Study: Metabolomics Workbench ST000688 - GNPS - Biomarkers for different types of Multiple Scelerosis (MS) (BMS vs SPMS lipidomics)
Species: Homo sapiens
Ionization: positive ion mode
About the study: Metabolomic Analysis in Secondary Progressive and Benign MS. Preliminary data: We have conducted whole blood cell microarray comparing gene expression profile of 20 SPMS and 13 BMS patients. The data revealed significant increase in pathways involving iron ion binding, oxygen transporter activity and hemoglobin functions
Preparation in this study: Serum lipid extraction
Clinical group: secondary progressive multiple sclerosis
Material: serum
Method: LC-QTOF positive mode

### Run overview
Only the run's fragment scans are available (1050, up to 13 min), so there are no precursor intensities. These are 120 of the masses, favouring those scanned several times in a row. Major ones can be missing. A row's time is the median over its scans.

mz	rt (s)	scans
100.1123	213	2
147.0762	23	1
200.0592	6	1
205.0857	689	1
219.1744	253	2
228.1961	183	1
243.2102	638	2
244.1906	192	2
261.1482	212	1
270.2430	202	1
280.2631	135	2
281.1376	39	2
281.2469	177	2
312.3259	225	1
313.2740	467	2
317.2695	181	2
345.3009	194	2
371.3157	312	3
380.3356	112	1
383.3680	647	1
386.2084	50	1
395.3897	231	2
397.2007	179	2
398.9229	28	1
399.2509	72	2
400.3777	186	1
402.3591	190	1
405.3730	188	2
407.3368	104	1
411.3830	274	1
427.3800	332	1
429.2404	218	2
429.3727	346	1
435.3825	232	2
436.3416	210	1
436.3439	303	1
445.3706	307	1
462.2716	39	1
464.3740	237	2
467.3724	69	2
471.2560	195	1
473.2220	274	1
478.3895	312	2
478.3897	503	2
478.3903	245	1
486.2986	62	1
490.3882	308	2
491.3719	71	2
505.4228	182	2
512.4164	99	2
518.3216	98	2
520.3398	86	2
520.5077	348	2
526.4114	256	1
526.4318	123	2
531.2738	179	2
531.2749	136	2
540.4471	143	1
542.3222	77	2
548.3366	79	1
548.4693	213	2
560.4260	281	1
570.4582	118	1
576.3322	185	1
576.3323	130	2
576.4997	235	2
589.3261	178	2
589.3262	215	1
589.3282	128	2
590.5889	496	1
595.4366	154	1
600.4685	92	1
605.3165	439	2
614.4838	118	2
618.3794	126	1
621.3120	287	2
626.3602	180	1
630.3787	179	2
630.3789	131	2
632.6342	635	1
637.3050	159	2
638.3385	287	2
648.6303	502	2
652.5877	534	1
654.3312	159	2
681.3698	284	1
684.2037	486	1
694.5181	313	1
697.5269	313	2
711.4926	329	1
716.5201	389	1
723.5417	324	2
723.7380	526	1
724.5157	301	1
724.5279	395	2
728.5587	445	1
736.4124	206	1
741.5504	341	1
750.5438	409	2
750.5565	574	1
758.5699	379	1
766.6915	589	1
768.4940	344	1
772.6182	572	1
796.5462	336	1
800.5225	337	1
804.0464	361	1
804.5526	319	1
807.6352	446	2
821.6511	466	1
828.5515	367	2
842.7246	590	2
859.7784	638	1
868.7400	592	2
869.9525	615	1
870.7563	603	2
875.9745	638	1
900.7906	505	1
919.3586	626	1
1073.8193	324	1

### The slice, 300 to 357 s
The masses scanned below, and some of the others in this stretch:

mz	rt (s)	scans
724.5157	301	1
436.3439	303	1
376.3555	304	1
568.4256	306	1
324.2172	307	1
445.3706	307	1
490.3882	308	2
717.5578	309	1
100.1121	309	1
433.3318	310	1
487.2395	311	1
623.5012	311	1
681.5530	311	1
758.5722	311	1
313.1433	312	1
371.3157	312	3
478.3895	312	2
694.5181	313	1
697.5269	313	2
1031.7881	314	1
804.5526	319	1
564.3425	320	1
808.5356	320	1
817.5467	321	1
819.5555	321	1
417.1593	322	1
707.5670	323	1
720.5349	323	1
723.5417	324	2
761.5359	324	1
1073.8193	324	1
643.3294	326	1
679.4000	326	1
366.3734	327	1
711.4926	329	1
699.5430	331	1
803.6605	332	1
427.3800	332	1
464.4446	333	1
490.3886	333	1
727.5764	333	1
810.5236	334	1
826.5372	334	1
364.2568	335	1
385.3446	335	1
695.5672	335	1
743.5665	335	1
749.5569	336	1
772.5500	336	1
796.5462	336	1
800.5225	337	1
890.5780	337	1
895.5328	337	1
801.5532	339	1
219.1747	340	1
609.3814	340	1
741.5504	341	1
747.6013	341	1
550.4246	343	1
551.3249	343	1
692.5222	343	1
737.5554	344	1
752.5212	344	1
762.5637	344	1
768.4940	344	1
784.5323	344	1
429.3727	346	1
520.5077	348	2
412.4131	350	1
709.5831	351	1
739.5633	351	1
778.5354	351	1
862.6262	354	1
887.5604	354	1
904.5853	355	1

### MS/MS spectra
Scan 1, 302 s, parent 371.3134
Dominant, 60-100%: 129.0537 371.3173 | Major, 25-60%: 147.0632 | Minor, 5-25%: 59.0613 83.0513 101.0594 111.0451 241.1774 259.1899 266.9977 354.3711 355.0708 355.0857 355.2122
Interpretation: Tentative composition C22H43O4+. A better scan would help confirm this. (p = 0.80).
Peaks: m/z 371.3173 C22H43O4+ (precursor) | m/z 259.1899 C14H27O4+ | m/z 129.0537 C6H9O3+ | m/z 101.0594 C5H9O2+

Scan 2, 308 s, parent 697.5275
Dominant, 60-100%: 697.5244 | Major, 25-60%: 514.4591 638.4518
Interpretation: [M+Na]+ of SM 32:1;O2, C37H75N2O6P. (p = 0.96).
Peaks: m/z 697.5244 C37H75N2NaO6P+ (precursor) | m/z 638.4518 C34H66NNaO6P+ loss of C3H9N

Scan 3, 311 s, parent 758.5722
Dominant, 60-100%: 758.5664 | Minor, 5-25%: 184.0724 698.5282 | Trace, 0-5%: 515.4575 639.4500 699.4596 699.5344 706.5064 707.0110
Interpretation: PC 34:2, C42H80NO8P, [M+H]+; phosphatidylcholine by its class-specific fragments. Only the total of carbons and double bonds is known.
Peaks: m/z 758.5664 C42H81NO8P+ (precursor) | m/z 698.5282 C40H75O7P+• | m/z 515.4575 C31H64O3P+ | m/z 184.0724 C5H15NO4P+

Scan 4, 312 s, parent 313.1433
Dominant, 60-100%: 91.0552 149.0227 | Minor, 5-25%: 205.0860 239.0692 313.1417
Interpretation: [M+H]+ of C19H20O4: Benzyl butyl phthalate, CCCCOC(=O)c1ccccc1C(=O)OCc1ccccc1, or an isomer much like it. (p = 0.96). Likely class: Benzene and substituted derivatives.
Structure candidates for C19H20O4 [M+H]+, most likely first: Benzyl butyl phthalate, CCCCOC(=O)c1ccccc1C(=O)OCc1ccccc1 (0.42) | something else (0.58)
Peaks: m/z 313.1417 C19H21O4+ (precursor) | m/z 239.0692 C15H11O3+ loss of C4H10O | m/z 205.0860 C12H13O3+ | m/z 149.0227 C8H5O3+ | m/z 91.0552 C7H7+

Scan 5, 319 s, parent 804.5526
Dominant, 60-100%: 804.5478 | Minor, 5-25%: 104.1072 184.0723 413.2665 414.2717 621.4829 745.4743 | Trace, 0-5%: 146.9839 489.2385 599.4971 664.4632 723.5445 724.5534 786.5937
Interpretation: Probably PC 38:7, C46H78NO8P, as [M+H]+. (p = 0.73).
Peaks: m/z 804.5478 C46H79NO8P+ (precursor) | m/z 745.4743 C43H70O8P+ loss of C3H9N | m/z 489.2385 C27H38O6P+ | m/z 184.0723 C5H15NO4P+ | m/z 146.9839 C4H4O4P+ | m/z 104.1072 C5H14NO+

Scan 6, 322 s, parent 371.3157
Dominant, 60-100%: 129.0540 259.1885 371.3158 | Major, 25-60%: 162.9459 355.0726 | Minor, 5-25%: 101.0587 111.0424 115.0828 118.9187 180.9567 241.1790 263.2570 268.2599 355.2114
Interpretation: The ion is C22H43O4+. (p = 0.98).
Peaks: m/z 371.3158 C22H43O4+ (precursor) | m/z 259.1885 C14H27O4+ | m/z 241.1790 C14H25O3+ | m/z 129.0540 C6H9O3+ | m/z 101.0587 C5H9O2+

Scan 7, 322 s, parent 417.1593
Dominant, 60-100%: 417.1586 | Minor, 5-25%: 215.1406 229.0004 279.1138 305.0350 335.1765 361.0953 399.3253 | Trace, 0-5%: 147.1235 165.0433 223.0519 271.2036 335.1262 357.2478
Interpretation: Formula candidates: C20H25N4O4S+ 0.21. Neutral losses: C4H8 to 361.0953. By mass alone: 147.1235 C5H15N4O+.

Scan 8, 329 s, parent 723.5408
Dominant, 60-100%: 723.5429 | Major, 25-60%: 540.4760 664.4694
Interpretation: A weak lead: SM 34:2;O2, C39H77N2O6P, [M+Na]+. (p = 0.55).
Peaks: m/z 723.5429 C39H77N2NaO6P+ (precursor) | m/z 664.4694 C36H68NNaO6P+ loss of C3H9N

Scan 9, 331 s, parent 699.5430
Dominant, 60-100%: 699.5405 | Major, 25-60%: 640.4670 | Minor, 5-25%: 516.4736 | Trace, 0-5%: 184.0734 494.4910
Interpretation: C37H77N2NaO6P+; most likely C37H77N2O6P as [M+Na]+. No structure assigned. (p = 0.96).
Peaks: m/z 699.5405 C37H77N2NaO6P+ (precursor) | m/z 640.4670 C34H68NNaO6P+ loss of C3H9N | m/z 494.4910 C32H64NO2+

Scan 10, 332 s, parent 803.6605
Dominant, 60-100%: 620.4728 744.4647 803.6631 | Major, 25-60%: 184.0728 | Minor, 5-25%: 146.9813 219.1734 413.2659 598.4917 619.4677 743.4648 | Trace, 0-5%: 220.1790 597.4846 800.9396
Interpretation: Tentative composition C45H92N2O7P+. A better scan would help confirm this. (p = 0.71).
Peaks: m/z 803.6631 C45H92N2O7P+ (precursor) | m/z 619.4677 C34H68O7P+ | m/z 598.4917 C35H69NO4P+ | m/z 219.1734 C15H23O+ | m/z 184.0728 C5H15NO4P+

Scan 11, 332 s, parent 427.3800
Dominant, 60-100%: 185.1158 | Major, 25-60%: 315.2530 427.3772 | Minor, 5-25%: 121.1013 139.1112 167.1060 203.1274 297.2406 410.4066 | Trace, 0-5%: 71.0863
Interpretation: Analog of Di(2-ethylhexyl) adipate (CCCCC(CC)COC(=O)CCCCC(=O)OCC(CC)CCCC); mass difference +56.0626, +C4H8. Likely C26H50O4, observed as [M+H]+. The scaffold is a hypothesis.
Peaks: m/z 427.3772 C26H51O4+ (precursor) | m/z 315.2530 C18H35O4+ | m/z 297.2406 C18H33O3+ | m/z 203.1274 C10H19O4+ | m/z 185.1158 C10H17O3+ | m/z 167.1060 C10H15O2+ | m/z 139.1112 C9H15O+ | m/z 71.0863 C5H11+

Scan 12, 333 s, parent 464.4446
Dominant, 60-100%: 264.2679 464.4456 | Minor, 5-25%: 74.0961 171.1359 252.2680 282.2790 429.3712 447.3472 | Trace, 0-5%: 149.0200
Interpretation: ceramide; Cer 18:1;O2/12:0; C30H59NO3; [M+H-H2O]+.
Peaks: m/z 464.4456 C30H58NO2+ (precursor) | m/z 282.2790 C18H36NO+ | m/z 264.2679 C18H34N+ | m/z 252.2680 C17H34N+ | m/z 74.0961 C4H12N+

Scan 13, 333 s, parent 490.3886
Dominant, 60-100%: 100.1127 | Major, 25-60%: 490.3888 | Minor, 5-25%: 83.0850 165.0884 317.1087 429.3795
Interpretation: C30H52NO4+; most likely C30H51NO4 as [M+H]+. No structure assigned. A better scan would help confirm this. (p = 0.75).
Peaks: m/z 490.3888 C30H52NO4+ (precursor) | m/z 100.1127 C6H14N+ | m/z 83.0850 C6H11+

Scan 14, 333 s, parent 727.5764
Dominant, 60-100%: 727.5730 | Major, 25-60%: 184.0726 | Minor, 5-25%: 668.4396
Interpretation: Lipid: SM 36:3;O2 (C41H79N2O6P, [M+H]+).
Peaks: m/z 727.5730 C41H80N2O6P+ (precursor) | m/z 184.0726 C5H15NO4P+

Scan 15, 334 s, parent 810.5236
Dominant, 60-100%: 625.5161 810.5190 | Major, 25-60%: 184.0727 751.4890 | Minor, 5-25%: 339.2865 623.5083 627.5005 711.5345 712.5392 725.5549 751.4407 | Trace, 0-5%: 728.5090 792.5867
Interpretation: The ion is C44H77NO10P+. (p = 0.99). Likely class: Glycerophospholipids.
Peaks: m/z 810.5190 C44H77NO10P+ (precursor) | m/z 751.4890 C42H72O9P+ loss of C2H5NO | m/z 339.2865 C21H39O3+ | m/z 184.0727 C5H15NO4P+

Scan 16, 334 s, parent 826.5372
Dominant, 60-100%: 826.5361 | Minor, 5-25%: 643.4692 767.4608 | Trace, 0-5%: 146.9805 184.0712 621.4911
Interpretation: C46H78NNaO8P+; most likely C46H78NO8P as [M+Na]+. No structure assigned. (p = 0.99). Likely class: Glycerophospholipids.
Peaks: m/z 826.5361 C46H78NNaO8P+ (precursor) | m/z 767.4608 C43H69NaO8P+ loss of C3H9N | m/z 146.9805 C2H5NaO4P+

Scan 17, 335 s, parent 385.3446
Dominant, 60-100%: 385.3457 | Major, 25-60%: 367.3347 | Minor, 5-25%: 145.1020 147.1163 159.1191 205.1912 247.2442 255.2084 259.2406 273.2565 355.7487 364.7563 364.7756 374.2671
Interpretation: Tentative composition C27H45O+. (p = 0.66). Likely class: Steroids and steroid derivatives.
Peaks: m/z 385.3457 C27H45O+ (precursor) | m/z 367.3347 C27H43+ loss of H2O | m/z 273.2565 C20H33+ | m/z 259.2406 C19H31+ | m/z 255.2084 C19H27+ | m/z 147.1163 C11H15+ | m/z 145.1020 C11H13+

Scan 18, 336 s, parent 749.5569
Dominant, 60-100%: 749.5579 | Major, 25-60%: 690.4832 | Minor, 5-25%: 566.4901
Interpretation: Appears at about the same time as scan 14, and together they fit one molecule, C41H79N2O6P, as [M+H]+ there and [M+Na]+ here. So this ion is probably C41H79N2NaO6P+.
Peaks: m/z 749.5579 C41H79N2NaO6P+ (precursor) | m/z 690.4832 C38H70NNaO6P+ loss of C3H9N

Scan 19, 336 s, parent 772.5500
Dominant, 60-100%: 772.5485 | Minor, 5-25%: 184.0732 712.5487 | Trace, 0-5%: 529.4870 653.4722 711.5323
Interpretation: Probably PC 34:3;O, C42H78NO9P, as [M+H]+. Another ion of the same compound would help confirm this. (p = 0.82).
Peaks: m/z 772.5485 C42H79NO9P+ (precursor) | m/z 711.5323 C41H76O7P+ loss of CH3NO2 | m/z 184.0732 C5H15NO4P+

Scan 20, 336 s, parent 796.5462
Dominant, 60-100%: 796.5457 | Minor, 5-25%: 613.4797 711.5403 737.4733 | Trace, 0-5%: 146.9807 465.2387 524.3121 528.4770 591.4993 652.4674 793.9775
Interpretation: [M+Na]+ of PC 34:2;O, C42H80NO9P. (p = 0.96).
Peaks: m/z 796.5457 C42H80NNaO9P+ (precursor) | m/z 737.4733 C39H71NaO9P+ loss of C3H9N | m/z 524.3121 C26H48NNaO6P+ | m/z 465.2387 C23H39NaO6P+ | m/z 146.9807 C2H5NaO4P+

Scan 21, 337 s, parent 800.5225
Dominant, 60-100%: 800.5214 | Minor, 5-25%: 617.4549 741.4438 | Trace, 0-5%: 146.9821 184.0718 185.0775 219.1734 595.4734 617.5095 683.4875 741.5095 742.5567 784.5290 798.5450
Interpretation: A weak lead: PC 36:6, C44H76NO8P, [M+Na]+. (p = 0.58).
Peaks: m/z 800.5214 C44H76NNaO8P+ (precursor) | m/z 741.4438 C41H67NaO8P+ loss of C3H9N | m/z 219.1734 C15H23O+ | m/z 146.9821 C2H5NaO4P+

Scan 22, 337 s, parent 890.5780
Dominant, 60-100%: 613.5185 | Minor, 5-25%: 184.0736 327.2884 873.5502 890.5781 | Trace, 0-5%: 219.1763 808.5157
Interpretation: Lipid: PI 37:4 (C46H81O13P, [M+NH4]+).
Peaks: m/z 890.5781 C46H85NO13P+ (precursor) | m/z 873.5502 C46H82O13P+ loss of NH3 | m/z 613.5185 C40H69O4+ | m/z 327.2884 C20H39O3+

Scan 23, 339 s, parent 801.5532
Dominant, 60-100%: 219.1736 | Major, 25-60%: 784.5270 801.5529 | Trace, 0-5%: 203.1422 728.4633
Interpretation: Tentatively Irganox 3114, CC(C)(C)c1cc(Cn2c(=O)n(Cc3cc(C(C)(C)C)c(O)c(C(C)(C)C)c3)c(=O)n(Cc3cc(C(C)(C)C)c(O)c(C(C)(C)C)c3)c2=O)cc(C(C)(C)C)c1O (C48H69N3O6, [M+NH4]+). (p = 0.66). Likely class: Benzene and substituted derivatives.
Structure candidates for C48H69N3O6 [M+NH4]+, most likely first: Irganox 3114, CC(C)(C)c1cc(Cn2c(=O)n(Cc3cc(C(C)(C)C)c(O)c(C(C)(C)C)c3)c(=O)n(Cc3cc(C(C)(C)C)c(O)c(C(C)(C)C)c3)c2=O)cc(C(C)(C)C)c1O (0.66) | something else (0.34)
Peaks: m/z 801.5529 C48H73N4O6+ (precursor) | m/z 784.5270 C48H70N3O6+ loss of NH3 | m/z 728.4633 C44H62N3O6+ loss of C4H11N | m/z 219.1736 C15H23O+ | m/z 203.1422 C14H19O+

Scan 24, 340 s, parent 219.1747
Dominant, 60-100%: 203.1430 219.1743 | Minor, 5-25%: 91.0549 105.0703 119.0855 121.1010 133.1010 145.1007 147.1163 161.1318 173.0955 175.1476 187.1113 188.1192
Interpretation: The ion is C15H23O+. (p = 1.00).
Peaks: m/z 219.1743 C15H23O+ (precursor) | m/z 203.1430 C14H19O+ loss of CH4 | m/z 175.1476 C13H19+ loss of C2H4O | m/z 161.1318 C12H17+ loss of C3H6O | m/z 147.1163 C11H15+ loss of C4H8O | m/z 145.1007 C11H13+ loss of C4H10O | m/z 133.1010 C10H13+ loss of C5H10O | m/z 121.1010 C9H13+ loss of C6H10O | m/z 119.0855 C9H11+ | m/z 105.0703 C8H9+ | m/z 91.0549 C7H7+

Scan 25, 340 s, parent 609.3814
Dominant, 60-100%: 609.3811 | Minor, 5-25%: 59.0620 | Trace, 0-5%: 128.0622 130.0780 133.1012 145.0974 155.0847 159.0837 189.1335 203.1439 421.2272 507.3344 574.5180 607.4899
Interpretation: Tentative composition C36H54N2O4P+. Another ion of the same compound would help confirm this.

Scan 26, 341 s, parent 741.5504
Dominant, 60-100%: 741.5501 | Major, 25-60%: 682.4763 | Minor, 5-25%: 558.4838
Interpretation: C39H79N2NaO7P+; most likely C39H79N2O7P as [M+Na]+. No structure assigned. (p = 0.96). Likely class: Sphingolipids.
Peaks: m/z 741.5501 C39H79N2NaO7P+ (precursor) | m/z 682.4763 C36H70NNaO7P+ loss of C3H9N

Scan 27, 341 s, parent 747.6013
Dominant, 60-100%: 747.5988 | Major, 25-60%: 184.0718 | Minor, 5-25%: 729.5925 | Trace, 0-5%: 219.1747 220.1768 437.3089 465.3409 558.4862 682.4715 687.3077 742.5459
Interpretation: Probably SM 36:1;O3, C41H83N2O7P, as [M+H]+. (p = 0.73).
Peaks: m/z 747.5988 C41H84N2O7P+ (precursor) | m/z 729.5925 C41H82N2O6P+ loss of H2O | m/z 465.3409 C23H50N2O5P+ | m/z 219.1747 C15H23O+ | m/z 184.0718 C5H15NO4P+

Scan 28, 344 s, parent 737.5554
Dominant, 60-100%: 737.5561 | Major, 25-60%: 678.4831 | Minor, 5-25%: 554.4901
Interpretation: C40H79N2NaO6P+; most likely C40H79N2O6P as [M+Na]+. No structure assigned. (p = 0.99).
Peaks: m/z 737.5561 C40H79N2NaO6P+ (precursor) | m/z 678.4831 C37H70NNaO6P+ loss of C3H9N

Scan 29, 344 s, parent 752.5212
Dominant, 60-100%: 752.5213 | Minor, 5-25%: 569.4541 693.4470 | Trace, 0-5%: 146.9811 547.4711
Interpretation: C40H76NNaO8P+; most likely C40H76NO8P as [M+Na]+. No structure assigned. (p = 0.98). Likely class: Glycerophospholipids.
Peaks: m/z 752.5213 C40H76NNaO8P+ (precursor) | m/z 693.4470 C37H67NaO8P+ loss of C3H9N | m/z 146.9811 C2H5NaO4P+

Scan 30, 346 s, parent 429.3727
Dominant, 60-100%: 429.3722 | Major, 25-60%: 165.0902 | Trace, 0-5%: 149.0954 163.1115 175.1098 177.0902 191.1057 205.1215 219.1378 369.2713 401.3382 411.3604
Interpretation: The ion is C29H49O2+. (p = 0.98). Likely class: Prenol lipids.
Peaks: m/z 429.3722 C29H49O2+ (precursor) | m/z 411.3604 C29H47O+ loss of H2O | m/z 401.3382 C27H45O2+ loss of C2H4 | m/z 219.1378 C14H19O2+ | m/z 205.1215 C13H17O2+ | m/z 191.1057 C12H15O2+ | m/z 177.0902 C11H13O2+ | m/z 165.0902 C10H13O2+ | m/z 163.1115 C11H15O+ | m/z 149.0954 C10H13O+

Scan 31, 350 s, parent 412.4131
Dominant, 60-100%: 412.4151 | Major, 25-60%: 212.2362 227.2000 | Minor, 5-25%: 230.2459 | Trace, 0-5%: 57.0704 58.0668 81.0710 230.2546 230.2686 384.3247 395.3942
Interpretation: C26H54NO2+; most likely C26H53NO2 as [M+H]+. No structure assigned. (p = 0.98). Likely class: Fatty Acyls.
Structure candidates for C26H53NO2 [M+H]+, most likely first: CCCCCCCCCCCCNCCOC(=O)CCCCCCCCCCC (in silico) (0.14) | something else (0.86)
Peaks: m/z 412.4151 C26H54NO2+ (precursor) | m/z 230.2459 C14H32NO+ | m/z 227.2000 C14H27O2+ | m/z 212.2362 C14H30N+ | m/z 57.0704 C4H9+

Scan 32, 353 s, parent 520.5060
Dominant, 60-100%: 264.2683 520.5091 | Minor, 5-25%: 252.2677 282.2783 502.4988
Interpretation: The ion is C34H66NO2+. (p = 1.00). Likely class: Sphingolipids.
Peaks: m/z 520.5091 C34H66NO2+ (precursor) | m/z 502.4988 C34H64NO+ loss of H2O | m/z 282.2783 C18H36NO+ | m/z 264.2683 C18H34N+ | m/z 252.2677 C17H34N+

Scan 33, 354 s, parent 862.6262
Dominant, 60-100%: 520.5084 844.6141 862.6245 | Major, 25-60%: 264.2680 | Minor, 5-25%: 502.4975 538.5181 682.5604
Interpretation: [M+H]+ of Hex2Cer 18:1;O2/16:0, C46H87NO13; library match, given at the level the spectrum supports.
Peaks: m/z 862.6245 C46H88NO13+ (precursor) | m/z 682.5604 C40H76NO7+ | m/z 538.5181 C34H68NO3+ | m/z 520.5084 C34H66NO2+ | m/z 502.4975 C34H64NO+ | m/z 264.2680 C18H34N+

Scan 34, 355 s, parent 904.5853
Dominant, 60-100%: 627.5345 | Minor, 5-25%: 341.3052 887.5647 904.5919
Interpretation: C47H87NO13P+; most likely C47H83O13P as [M+NH4]+. No structure assigned. (p = 0.99). Likely class: Glycerophospholipids.
Peaks: m/z 904.5919 C47H87NO13P+ (precursor) | m/z 887.5647 C47H84O13P+ loss of NH3 | m/z 627.5345 C41H71O4+ | m/z 341.3052 C21H41O3+

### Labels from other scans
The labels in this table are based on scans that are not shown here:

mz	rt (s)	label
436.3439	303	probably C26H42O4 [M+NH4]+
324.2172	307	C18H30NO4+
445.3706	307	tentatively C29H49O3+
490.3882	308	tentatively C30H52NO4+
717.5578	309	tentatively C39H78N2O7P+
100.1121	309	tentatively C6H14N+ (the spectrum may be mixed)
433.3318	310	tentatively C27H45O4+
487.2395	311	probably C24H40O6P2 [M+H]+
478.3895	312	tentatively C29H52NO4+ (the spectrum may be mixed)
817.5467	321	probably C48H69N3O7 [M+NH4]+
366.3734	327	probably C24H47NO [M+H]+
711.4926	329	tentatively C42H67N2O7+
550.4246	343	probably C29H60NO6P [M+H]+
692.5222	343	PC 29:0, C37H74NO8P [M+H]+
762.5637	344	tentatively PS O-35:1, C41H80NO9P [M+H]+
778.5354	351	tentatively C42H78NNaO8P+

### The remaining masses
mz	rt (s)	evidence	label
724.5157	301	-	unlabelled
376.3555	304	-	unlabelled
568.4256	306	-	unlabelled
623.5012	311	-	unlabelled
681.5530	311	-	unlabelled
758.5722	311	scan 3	PC 34:2, C42H80NO8P [M+H]+
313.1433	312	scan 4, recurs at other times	Benzyl butyl phthalate or an isomer, C19H20O4 [M+H]+, usually a lab contaminant (perhaps background, or a peak's tail)
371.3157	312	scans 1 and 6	tentatively C22H43O4+
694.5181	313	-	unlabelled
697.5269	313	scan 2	SM 32:1;O2, C37H75N2O6P [M+Na]+
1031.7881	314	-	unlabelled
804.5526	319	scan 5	likely PC 38:7, C46H78NO8P [M+H]+
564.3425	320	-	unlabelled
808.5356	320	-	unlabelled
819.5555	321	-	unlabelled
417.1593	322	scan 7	unlabelled
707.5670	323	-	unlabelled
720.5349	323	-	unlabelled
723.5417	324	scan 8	tentatively SM 34:2;O2, C39H77N2O6P [M+Na]+
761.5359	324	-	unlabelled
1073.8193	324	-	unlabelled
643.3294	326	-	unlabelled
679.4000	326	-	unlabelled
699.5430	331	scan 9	probably C37H77N2O6P [M+Na]+
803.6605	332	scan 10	tentatively C45H92N2O7P+
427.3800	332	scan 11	probably C26H50O4 [M+H]+
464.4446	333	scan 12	Cer 18:1;O2/12:0, C30H59NO3 [M+H-H2O]+
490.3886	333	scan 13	probably C30H51NO4 [M+H]+
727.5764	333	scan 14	SM 36:3;O2, C41H79N2O6P [M+H]+
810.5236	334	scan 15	C44H77NO10P+
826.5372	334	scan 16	probably C46H78NO8P [M+Na]+
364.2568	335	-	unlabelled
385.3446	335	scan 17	tentatively C27H45O+
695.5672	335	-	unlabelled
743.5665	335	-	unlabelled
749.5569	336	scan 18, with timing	probably [M+Na]+ of the molecule that gives 727.5764 (SM 36:3;O2)
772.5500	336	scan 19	likely PC 34:3;O, C42H78NO9P [M+H]+
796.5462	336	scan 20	PC 34:2;O, C42H80NO9P [M+Na]+
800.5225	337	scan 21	tentatively PC 36:6, C44H76NO8P [M+Na]+
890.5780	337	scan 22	PI 37:4, C46H81O13P [M+NH4]+
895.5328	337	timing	probably [M+Na]+ of the molecule that gives 890.5780 (PI 37:4)
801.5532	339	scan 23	tentatively Irganox 3114, C48H69N3O6 [M+NH4]+, usually a lab contaminant
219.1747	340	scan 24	C15H23O+
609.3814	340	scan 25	tentatively C36H54N2O4P+
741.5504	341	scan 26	probably C39H79N2O7P [M+Na]+
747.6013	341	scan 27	likely SM 36:1;O3, C41H83N2O7P [M+H]+
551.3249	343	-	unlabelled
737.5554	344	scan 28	probably C40H79N2O6P [M+Na]+
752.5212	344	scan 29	probably C40H76NO8P [M+Na]+
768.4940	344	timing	probably [M+K]+ of the molecule that gives 752.5212 (C40H76NO8P)
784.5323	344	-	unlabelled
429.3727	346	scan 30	C29H49O2+
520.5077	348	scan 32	C34H66NO2+
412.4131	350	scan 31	probably C26H53NO2 [M+H]+
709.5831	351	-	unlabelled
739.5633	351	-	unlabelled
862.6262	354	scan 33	putatively Hex2Cer 18:1;O2/16:0, C46H87NO13 [M+H]+
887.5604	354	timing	probably [M+H]+ of the molecule that gives 904.5853 (C47H83O13P)
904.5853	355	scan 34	probably C47H83O13P [M+NH4]+

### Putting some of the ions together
- At 333 s, 2 masses probably come from one molecule, SM 36:3;O2 (C41H79N2O6P): 727.5764 [M+H]+ and 749.5569 [M+Na]+.
- At 337 s, 2 masses probably come from one molecule, PI 37:4 (C46H81O13P): 890.5780 [M+NH4]+ and 895.5328 [M+Na]+.
- At 344 s, 2 masses probably come from one molecule, C40H76NO8P: 752.5212 [M+Na]+ and 768.4940 [M+K]+.
- At 355 s, 2 masses probably come from one molecule, C47H83O13P: 904.5853 [M+NH4]+ and 887.5604 [M+H]+.